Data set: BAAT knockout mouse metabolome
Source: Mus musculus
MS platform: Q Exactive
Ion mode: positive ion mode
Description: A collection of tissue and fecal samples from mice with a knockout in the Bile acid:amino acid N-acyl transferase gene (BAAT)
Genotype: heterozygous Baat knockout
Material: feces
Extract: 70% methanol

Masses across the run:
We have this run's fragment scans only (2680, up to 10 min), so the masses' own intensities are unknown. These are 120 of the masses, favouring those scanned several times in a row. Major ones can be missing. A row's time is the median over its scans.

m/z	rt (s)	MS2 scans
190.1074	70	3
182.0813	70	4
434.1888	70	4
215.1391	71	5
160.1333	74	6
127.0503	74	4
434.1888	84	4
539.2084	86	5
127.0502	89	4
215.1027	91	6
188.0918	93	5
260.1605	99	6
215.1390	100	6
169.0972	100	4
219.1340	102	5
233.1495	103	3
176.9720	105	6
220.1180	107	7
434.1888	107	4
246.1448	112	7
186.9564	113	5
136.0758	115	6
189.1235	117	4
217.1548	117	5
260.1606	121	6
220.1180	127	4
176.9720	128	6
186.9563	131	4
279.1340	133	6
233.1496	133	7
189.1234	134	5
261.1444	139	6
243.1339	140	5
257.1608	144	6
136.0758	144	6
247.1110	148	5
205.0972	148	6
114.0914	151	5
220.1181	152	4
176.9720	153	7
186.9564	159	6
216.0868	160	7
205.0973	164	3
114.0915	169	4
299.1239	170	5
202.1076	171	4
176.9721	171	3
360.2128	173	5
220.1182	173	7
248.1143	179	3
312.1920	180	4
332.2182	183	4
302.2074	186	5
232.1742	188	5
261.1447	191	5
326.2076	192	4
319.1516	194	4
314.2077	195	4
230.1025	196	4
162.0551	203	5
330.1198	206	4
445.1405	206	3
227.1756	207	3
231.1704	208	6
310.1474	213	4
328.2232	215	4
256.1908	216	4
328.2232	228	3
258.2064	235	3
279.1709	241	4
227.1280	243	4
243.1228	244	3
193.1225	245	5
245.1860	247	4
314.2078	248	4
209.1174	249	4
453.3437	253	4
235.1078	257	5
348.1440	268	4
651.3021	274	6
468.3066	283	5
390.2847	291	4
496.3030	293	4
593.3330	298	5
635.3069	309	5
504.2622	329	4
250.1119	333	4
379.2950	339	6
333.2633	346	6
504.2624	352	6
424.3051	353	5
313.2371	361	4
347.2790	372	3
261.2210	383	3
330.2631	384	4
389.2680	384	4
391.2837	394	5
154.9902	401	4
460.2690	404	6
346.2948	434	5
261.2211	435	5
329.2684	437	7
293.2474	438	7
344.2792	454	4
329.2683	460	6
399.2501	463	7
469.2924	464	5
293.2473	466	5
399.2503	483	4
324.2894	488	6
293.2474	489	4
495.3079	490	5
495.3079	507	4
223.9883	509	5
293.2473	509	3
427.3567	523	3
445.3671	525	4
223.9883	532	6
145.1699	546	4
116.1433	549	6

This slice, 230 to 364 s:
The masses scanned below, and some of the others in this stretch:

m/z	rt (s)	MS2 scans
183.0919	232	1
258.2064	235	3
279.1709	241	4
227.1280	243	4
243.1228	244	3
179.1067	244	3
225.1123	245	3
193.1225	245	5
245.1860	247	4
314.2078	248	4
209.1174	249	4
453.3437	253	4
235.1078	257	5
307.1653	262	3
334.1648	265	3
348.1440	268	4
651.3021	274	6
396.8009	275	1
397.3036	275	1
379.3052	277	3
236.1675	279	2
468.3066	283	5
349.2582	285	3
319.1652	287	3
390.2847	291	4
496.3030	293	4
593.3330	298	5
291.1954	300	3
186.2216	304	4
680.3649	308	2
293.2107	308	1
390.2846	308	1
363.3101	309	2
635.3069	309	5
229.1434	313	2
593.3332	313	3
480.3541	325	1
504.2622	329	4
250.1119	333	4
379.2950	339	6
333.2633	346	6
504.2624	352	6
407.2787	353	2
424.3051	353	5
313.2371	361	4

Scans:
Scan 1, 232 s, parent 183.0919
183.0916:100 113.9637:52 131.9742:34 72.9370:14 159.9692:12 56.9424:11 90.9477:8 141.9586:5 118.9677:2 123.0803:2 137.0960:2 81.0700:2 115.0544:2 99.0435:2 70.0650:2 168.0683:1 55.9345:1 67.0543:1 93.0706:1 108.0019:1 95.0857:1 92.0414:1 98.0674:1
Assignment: Reads as inorganic or metal-containing ion. Estimated probability 0.80.

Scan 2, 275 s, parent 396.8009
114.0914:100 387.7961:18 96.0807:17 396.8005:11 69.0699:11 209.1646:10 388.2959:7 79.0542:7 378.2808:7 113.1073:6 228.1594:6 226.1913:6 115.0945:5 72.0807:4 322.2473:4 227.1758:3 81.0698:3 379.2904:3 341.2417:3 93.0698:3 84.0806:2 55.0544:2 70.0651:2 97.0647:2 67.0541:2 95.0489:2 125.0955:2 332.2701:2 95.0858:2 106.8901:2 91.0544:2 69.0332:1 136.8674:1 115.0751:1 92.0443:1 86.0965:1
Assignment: By mass alone: 114.0914 C6H12NO+, 113.1073 C6H13N2+, 96.0807 C6H10N+, 79.0542 C6H7+, 69.0699 C5H9+. No confident formula. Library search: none.

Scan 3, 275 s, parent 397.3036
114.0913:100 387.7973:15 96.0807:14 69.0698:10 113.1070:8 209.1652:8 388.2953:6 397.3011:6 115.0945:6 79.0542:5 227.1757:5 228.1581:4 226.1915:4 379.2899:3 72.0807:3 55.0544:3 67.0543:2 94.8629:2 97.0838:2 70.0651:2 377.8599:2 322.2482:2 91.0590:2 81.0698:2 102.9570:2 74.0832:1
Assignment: Tentative composition C20H42N2NaO4+. Another ion of the same compound would help confirm this. Estimated probability 0.56.
Fragment ions:
  397.3011 precursor
  227.1757 C12H23N2O2+
  209.1652 C12H21N2O+
  114.0913 C6H12NO+
  113.1070 C6H13N2+
  96.0807 C6H10N+
  79.0542 C6H7+
  69.0698 C5H9+

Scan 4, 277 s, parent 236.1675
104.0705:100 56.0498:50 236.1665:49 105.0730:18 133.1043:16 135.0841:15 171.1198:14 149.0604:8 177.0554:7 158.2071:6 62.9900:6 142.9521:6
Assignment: Formula candidates: C11H26NO2S+ 0.81. Top candidate: [M+H]+ of C11H25NO2S. Under C11H26NO2S+: peaks explained: 171.1198 C10H19S+, 135.0841 C6H15OS+, 133.1043 C7H17S+, 104.0705 C4H10NO2+, 62.9900 CH3OS+, 56.0498 C3H6N+. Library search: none.

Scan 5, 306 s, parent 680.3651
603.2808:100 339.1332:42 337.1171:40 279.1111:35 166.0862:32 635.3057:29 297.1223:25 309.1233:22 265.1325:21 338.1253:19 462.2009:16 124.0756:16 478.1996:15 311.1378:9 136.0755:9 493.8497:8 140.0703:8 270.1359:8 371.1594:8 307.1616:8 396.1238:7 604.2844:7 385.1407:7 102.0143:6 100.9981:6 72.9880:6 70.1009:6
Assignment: Losses from the precursor: C2H7N to 635.3057. By mass alone: 140.0703 C7H10NO2+, 136.0755 C8H10NO+, 124.0756 C7H10NO+. No confident formula. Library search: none.

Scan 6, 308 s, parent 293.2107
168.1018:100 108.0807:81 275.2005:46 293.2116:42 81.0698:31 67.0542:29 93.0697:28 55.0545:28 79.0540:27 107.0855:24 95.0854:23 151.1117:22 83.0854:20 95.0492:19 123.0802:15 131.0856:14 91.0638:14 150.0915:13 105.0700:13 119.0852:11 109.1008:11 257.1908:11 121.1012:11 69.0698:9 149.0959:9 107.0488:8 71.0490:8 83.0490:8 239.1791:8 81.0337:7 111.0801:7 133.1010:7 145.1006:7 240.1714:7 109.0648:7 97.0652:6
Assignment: Composition C18H29O3+; not identified further. Estimated probability 1.00.
Fragment ions:
  293.2116 precursor
  275.2005 C18H27O2+
  257.1908 C18H25O+
  239.1791 C18H23+
  151.1117 C10H15O+
  149.0959 C10H13O+
  145.1006 C11H13+
  133.1010 C10H13+
  131.0856 C10H11+
  123.0802 C8H11O+
  121.1012 C9H13+
  119.0852 C9H11+
  111.0801 C7H11O+
  109.1008 C8H13+
  109.0648 C7H9O+
  107.0855 C8H11+
  107.0488 C7H7O+
  105.0700 C8H9+
  97.0652 C6H9O+
  95.0854 C7H11+
  95.0492 C6H7O+
  93.0697 C7H9+
  83.0854 C6H11+
  83.0490 C5H7O+
  81.0698 C6H9+
  81.0337 C5H5O+
  79.0540 C6H7+
  71.0490 C4H7O+
  69.0698 C5H9+
  67.0542 C5H7+
  55.0545 C4H7+

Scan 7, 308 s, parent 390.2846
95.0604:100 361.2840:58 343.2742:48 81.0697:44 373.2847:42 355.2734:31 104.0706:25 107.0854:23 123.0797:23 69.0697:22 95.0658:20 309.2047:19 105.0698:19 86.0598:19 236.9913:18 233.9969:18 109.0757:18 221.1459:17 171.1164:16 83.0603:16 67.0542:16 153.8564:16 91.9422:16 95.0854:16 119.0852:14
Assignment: Composition C20H40NO6+; not identified further. This scan alone may not settle the call.

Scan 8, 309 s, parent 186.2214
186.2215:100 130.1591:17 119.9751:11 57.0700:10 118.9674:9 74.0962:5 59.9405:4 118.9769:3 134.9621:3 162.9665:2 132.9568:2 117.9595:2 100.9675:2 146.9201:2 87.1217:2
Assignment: Composition C12H28N+; not identified further.

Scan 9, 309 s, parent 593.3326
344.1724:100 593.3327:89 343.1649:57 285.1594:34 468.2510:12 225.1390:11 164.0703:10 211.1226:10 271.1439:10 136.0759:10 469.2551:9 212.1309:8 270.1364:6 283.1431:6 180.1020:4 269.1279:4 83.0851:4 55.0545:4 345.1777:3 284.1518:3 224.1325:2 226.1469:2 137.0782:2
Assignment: C33H45N4O6+; most likely C33H44N4O6 as [M+H]+. No structure assigned. Estimated probability 0.74. Class: Tetrapyrroles and derivatives.
Fragment ions:
  593.3327 precursor
  468.2510 C28H36O6+•
  344.1724 C19H24N2O4+•
  343.1649 C19H23N2O4+
  285.1594 C17H21N2O2+
  283.1431 C17H19N2O2+
  271.1439 C16H19N2O2+
  269.1279 C16H17N2O2+
  225.1390 C15H17N2+
  211.1226 C14H15N2+
  180.1020 C10H14NO2+
  164.0703 C9H10NO2+
  136.0759 C8H10NO+
Chance of each structure for C33H44N4O6 [M+H]+:
  0.17 CCC1=C(C)C(CC2=NC(=Cc3[nH]c(CC4NC(=O)C(C)C4CC)c(C)c3CCC(=O)O)C(CCC(=O)O)=C2C)NC1=O (in silico)
  0.83 something else

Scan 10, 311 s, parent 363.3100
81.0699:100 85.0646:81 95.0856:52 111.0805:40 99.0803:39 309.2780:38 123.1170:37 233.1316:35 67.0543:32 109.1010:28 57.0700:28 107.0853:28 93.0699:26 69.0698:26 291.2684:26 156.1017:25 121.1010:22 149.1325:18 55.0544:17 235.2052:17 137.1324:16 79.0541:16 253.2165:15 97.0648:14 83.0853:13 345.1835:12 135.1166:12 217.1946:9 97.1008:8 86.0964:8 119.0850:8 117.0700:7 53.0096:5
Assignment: Tentative composition C20H43O5+. Estimated probability 0.54.
Fragment ions:
  309.2780 C20H37O2+
  291.2684 C20H35O+
  149.1325 C11H17+
  137.1324 C10H17+
  135.1166 C10H15+
  123.1170 C9H15+
  121.1010 C9H13+
  119.0850 C9H11+
  117.0700 C9H9+
  111.0805 C7H11O+
  109.1010 C8H13+
  107.0853 C8H11+
  99.0803 C6H11O+
  97.1008 C7H13+
  97.0648 C6H9O+
  95.0856 C7H11+
  93.0699 C7H9+
  85.0646 C5H9O+
  83.0853 C6H11+
  81.0699 C6H9+
  79.0541 C6H7+
  69.0698 C5H9+
  67.0543 C5H7+
  57.0700 C4H9+
  55.0544 C4H7+

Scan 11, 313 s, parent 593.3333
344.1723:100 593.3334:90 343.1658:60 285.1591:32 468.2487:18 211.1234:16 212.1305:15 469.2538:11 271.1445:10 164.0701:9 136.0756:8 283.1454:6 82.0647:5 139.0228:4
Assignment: C33H45N4O6+; most likely C33H44N4O6 as [M+H]+. No structure assigned. Estimated probability 0.73.
Fragment ions:
  593.3334 precursor
  468.2487 C26H34N3O5+
  344.1723 C19H24N2O4+•
  343.1658 C19H23N2O4+
  285.1591 C17H21N2O2+
  271.1445 C16H19N2O2+
  212.1305 C14H16N2+•
  211.1234 C14H15N2+
  164.0701 C9H10NO2+
  139.0228 C3H7O6+
  136.0756 C8H10NO+
  82.0647 C5H8N+
Chance of each structure for C33H44N4O6 [M+H]+:
  0.17 CCC1=C(C)C(CC2=NC(=Cc3[nH]c(CC4NC(=O)C(C)C4CC)c(C)c3CCC(=O)O)C(CCC(=O)O)=C2C)NC1=O (in silico)
  0.83 something else

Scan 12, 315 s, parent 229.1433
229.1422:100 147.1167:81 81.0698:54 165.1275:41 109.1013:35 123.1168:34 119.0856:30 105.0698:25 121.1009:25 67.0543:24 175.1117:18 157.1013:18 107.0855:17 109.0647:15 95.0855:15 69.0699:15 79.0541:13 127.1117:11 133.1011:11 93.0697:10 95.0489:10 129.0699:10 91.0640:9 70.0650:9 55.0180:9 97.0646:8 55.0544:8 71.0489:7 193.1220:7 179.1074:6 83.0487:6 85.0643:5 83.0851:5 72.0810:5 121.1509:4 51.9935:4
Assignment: Losses from the precursor: 3 H2O to 175.1117, CH2O2 + H2O to 165.1275. By mass alone: 165.1275 C11H17O+, 127.1117 C8H15O+, 123.1168 C9H15+, 121.1009 C9H13+, 109.1013 C8H13+, 109.0647 C7H9O+, 107.0855 C8H11+, 97.0646 C6H9O+, 95.0855 C7H11+, 95.0489 C6H7O+, 93.0697 C7H9+, 83.0851 C6H11+, 83.0487 C5H7O+, 81.0698 C6H9+, 79.0541 C6H7+, 72.0810 C4H10N+, 71.0489 C4H7O+, 70.0650 C4H8N+, 69.0699 C5H9+, 67.0543 C5H7+, 55.0544 C4H7+, 55.0180 C3H3O+. No confident formula. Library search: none.

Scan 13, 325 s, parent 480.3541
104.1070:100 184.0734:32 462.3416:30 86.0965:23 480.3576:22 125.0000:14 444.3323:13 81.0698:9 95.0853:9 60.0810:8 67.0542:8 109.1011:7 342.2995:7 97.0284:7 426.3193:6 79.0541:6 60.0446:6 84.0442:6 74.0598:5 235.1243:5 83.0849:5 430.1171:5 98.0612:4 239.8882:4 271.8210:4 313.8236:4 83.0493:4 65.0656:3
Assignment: Losses from the precursor: 2 H2O to 444.3323. By mass alone: 109.1011 C8H13+, 104.1070 C5H14NO+, 97.0284 C5H5O2+, 95.0853 C7H11+, 86.0965 C5H12N+, 84.0442 C4H6NO+, 81.0698 C6H9+, 79.0541 C6H7+, 67.0542 C5H7+, 60.0810 C3H10N+, 60.0446 C2H6NO+. Often a marker: 104.1070 (choline); isomers are possible. No confident formula. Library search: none.

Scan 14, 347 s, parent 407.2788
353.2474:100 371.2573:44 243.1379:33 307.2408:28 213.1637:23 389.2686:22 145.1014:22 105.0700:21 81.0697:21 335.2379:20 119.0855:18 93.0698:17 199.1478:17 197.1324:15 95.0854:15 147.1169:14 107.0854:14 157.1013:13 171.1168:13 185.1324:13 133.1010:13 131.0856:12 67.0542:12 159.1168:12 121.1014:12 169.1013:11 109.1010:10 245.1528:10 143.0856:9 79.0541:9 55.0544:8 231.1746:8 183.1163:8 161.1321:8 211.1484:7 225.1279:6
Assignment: 3-alpha-7-beta-12-keto, C24H38O5, [M+H]+, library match (level 2). SMILES CC12CCC(O)CC1CC(O)C1C2CC(=O)C2(C)C(C(C)CCC(=O)O)CCC12. (Lipids and lipid-like molecules > Steroids and steroid derivatives).
Fragment ions:
  389.2686 C24H37O4+
  371.2573 C24H35O3+
  353.2474 C24H33O2+
  335.2379 C24H31O+
  307.2408 C23H31+
  245.1528 C16H21O2+
  231.1746 C16H23O+
  213.1637 C16H21+
  211.1484 C16H19+
  199.1478 C15H19+
  197.1324 C15H17+
  185.1324 C14H17+
  183.1163 C14H15+
  171.1168 C13H15+
  169.1013 C13H13+
  161.1321 C12H17+
  159.1168 C12H15+
  157.1013 C12H13+
  147.1169 C11H15+
  145.1014 C11H13+
  143.0856 C11H11+
  133.1010 C10H13+
  131.0856 C10H11+
  121.1014 C9H13+
  119.0855 C9H11+
  109.1010 C8H13+
  107.0854 C8H11+
  105.0700 C8H9+
  95.0854 C7H11+
  93.0698 C7H9+
  81.0697 C6H9+

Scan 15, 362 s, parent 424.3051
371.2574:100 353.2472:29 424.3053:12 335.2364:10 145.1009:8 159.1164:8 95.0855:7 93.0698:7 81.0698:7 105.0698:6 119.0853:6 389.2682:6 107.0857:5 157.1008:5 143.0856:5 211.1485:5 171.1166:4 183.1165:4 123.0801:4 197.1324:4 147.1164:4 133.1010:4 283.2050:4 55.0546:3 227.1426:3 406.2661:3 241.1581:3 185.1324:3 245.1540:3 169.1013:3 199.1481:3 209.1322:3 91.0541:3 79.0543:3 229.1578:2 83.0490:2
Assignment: This mass peaks at the same time as that of scan 14, and together they fit one molecule, C24H38O5, as [M+H]+ there and [M+NH4]+ here. Going by this scan only: Level 2: 3-Dehydrocholic acid | C24H38O5 | [M+NH4]+ | CC(CCC(=O)O)C1CCC2C3C(O)CC4CC(=O)CCC4(C)C3CC(O)C12C. (Lipids and lipid-like molecules / Steroids and steroid derivatives).
Fragment ions:
  424.3053 precursor
  371.2574 C24H35O3+
  353.2472 C24H33O2+
  335.2364 C24H31O+
  211.1485 C16H19+
  199.1481 C15H19+
  197.1324 C15H17+
  185.1324 C14H17+
  183.1165 C14H15+
  171.1166 C13H15+
  169.1013 C13H13+
  159.1164 C12H15+
  157.1008 C12H13+
  147.1164 C11H15+
  145.1009 C11H13+
  143.0856 C11H11+
  133.1010 C10H13+
  123.0801 C8H11O+
  119.0853 C9H11+
  107.0857 C8H11+
  105.0698 C8H9+
  95.0855 C7H11+
  93.0698 C7H9+
  81.0698 C6H9+
  79.0543 C6H7+
  55.0546 C4H7+

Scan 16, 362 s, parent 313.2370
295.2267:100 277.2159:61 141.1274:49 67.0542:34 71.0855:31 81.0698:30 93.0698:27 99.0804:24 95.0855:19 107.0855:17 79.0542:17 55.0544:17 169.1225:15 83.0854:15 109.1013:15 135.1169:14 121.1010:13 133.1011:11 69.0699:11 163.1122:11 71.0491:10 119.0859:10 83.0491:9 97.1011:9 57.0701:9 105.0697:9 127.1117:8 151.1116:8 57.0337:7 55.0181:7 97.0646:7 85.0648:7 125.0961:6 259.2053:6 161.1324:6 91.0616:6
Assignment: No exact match. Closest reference: 8-hydroxy-8-(3-octyloxiran-2-yl)octanoic acid, CCCCCCCCC1OC1C(O)CCCCCCC(=O)O ([M+H-H2O]+ 297.2424), shifted by +15.9949 (+O). 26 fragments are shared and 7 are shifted. That gives C18H33O4+. The link is tentative.
Fragment ions:
  295.2267 C18H31O3+
  277.2159 C18H29O2+
  259.2053 C18H27O+
  163.1122 C11H15O+
  161.1324 C12H17+
  151.1116 C10H15O+
  141.1274 C9H17O+
  135.1169 C10H15+
  125.0961 C8H13O+
  121.1010 C9H13+
  119.0859 C9H11+
  109.1013 C8H13+
  107.0855 C8H11+
  105.0697 C8H9+
  99.0804 C6H11O+
  97.1011 C7H13+
  97.0646 C6H9O+
  95.0855 C7H11+
  93.0698 C7H9+
  85.0648 C5H9O+
  83.0854 C6H11+
  83.0491 C5H7O+
  81.0698 C6H9+
  79.0542 C6H7+
  71.0855 C5H11+
  71.0491 C4H7O+
  69.0699 C5H9+
  67.0542 C5H7+
  57.0701 C4H9+
  55.0544 C4H7+

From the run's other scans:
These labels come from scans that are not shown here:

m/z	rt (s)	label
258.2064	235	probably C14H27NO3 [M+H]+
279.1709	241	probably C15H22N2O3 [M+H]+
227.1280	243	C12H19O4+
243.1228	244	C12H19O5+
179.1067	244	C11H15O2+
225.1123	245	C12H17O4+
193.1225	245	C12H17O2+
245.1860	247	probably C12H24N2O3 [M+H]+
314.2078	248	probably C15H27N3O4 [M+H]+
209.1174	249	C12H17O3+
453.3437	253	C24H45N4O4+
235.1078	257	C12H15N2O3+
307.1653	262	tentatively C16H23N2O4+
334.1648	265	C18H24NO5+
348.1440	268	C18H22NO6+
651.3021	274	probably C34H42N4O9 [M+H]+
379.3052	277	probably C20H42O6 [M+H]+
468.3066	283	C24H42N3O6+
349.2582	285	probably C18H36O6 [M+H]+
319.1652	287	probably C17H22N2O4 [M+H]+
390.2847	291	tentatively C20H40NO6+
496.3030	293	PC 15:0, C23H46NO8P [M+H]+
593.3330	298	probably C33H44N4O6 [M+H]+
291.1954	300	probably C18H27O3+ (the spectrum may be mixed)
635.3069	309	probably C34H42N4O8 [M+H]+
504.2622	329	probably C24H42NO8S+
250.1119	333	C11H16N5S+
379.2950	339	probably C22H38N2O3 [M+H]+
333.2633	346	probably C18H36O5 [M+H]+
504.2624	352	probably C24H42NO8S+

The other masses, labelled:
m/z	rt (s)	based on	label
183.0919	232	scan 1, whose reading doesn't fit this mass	unassigned
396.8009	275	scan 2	unassigned
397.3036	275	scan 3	tentatively C20H42N2NaO4+
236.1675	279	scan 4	unassigned
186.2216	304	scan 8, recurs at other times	probably C12H28N+ (perhaps background, or a peak's tail)
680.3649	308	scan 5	unassigned
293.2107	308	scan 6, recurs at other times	C18H29O3+ (perhaps background, or a peak's tail)
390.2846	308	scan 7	probably C20H40NO6+
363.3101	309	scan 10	tentatively C20H43O5+
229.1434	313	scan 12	unassigned
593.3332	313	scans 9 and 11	probably C33H44N4O6 [M+H]+
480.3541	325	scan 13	unassigned
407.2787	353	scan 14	putatively 3-alpha-7-beta-12-keto, C24H38O5 [M+H]+
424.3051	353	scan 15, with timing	putatively 3-Dehydrocholic acid, C24H38O5 [M+NH4]+, though it may just be [M+NH4]+ of the molecule that gives 407.2787 (putatively 3-alpha-7-beta-12-keto)
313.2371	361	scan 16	C18H33O4+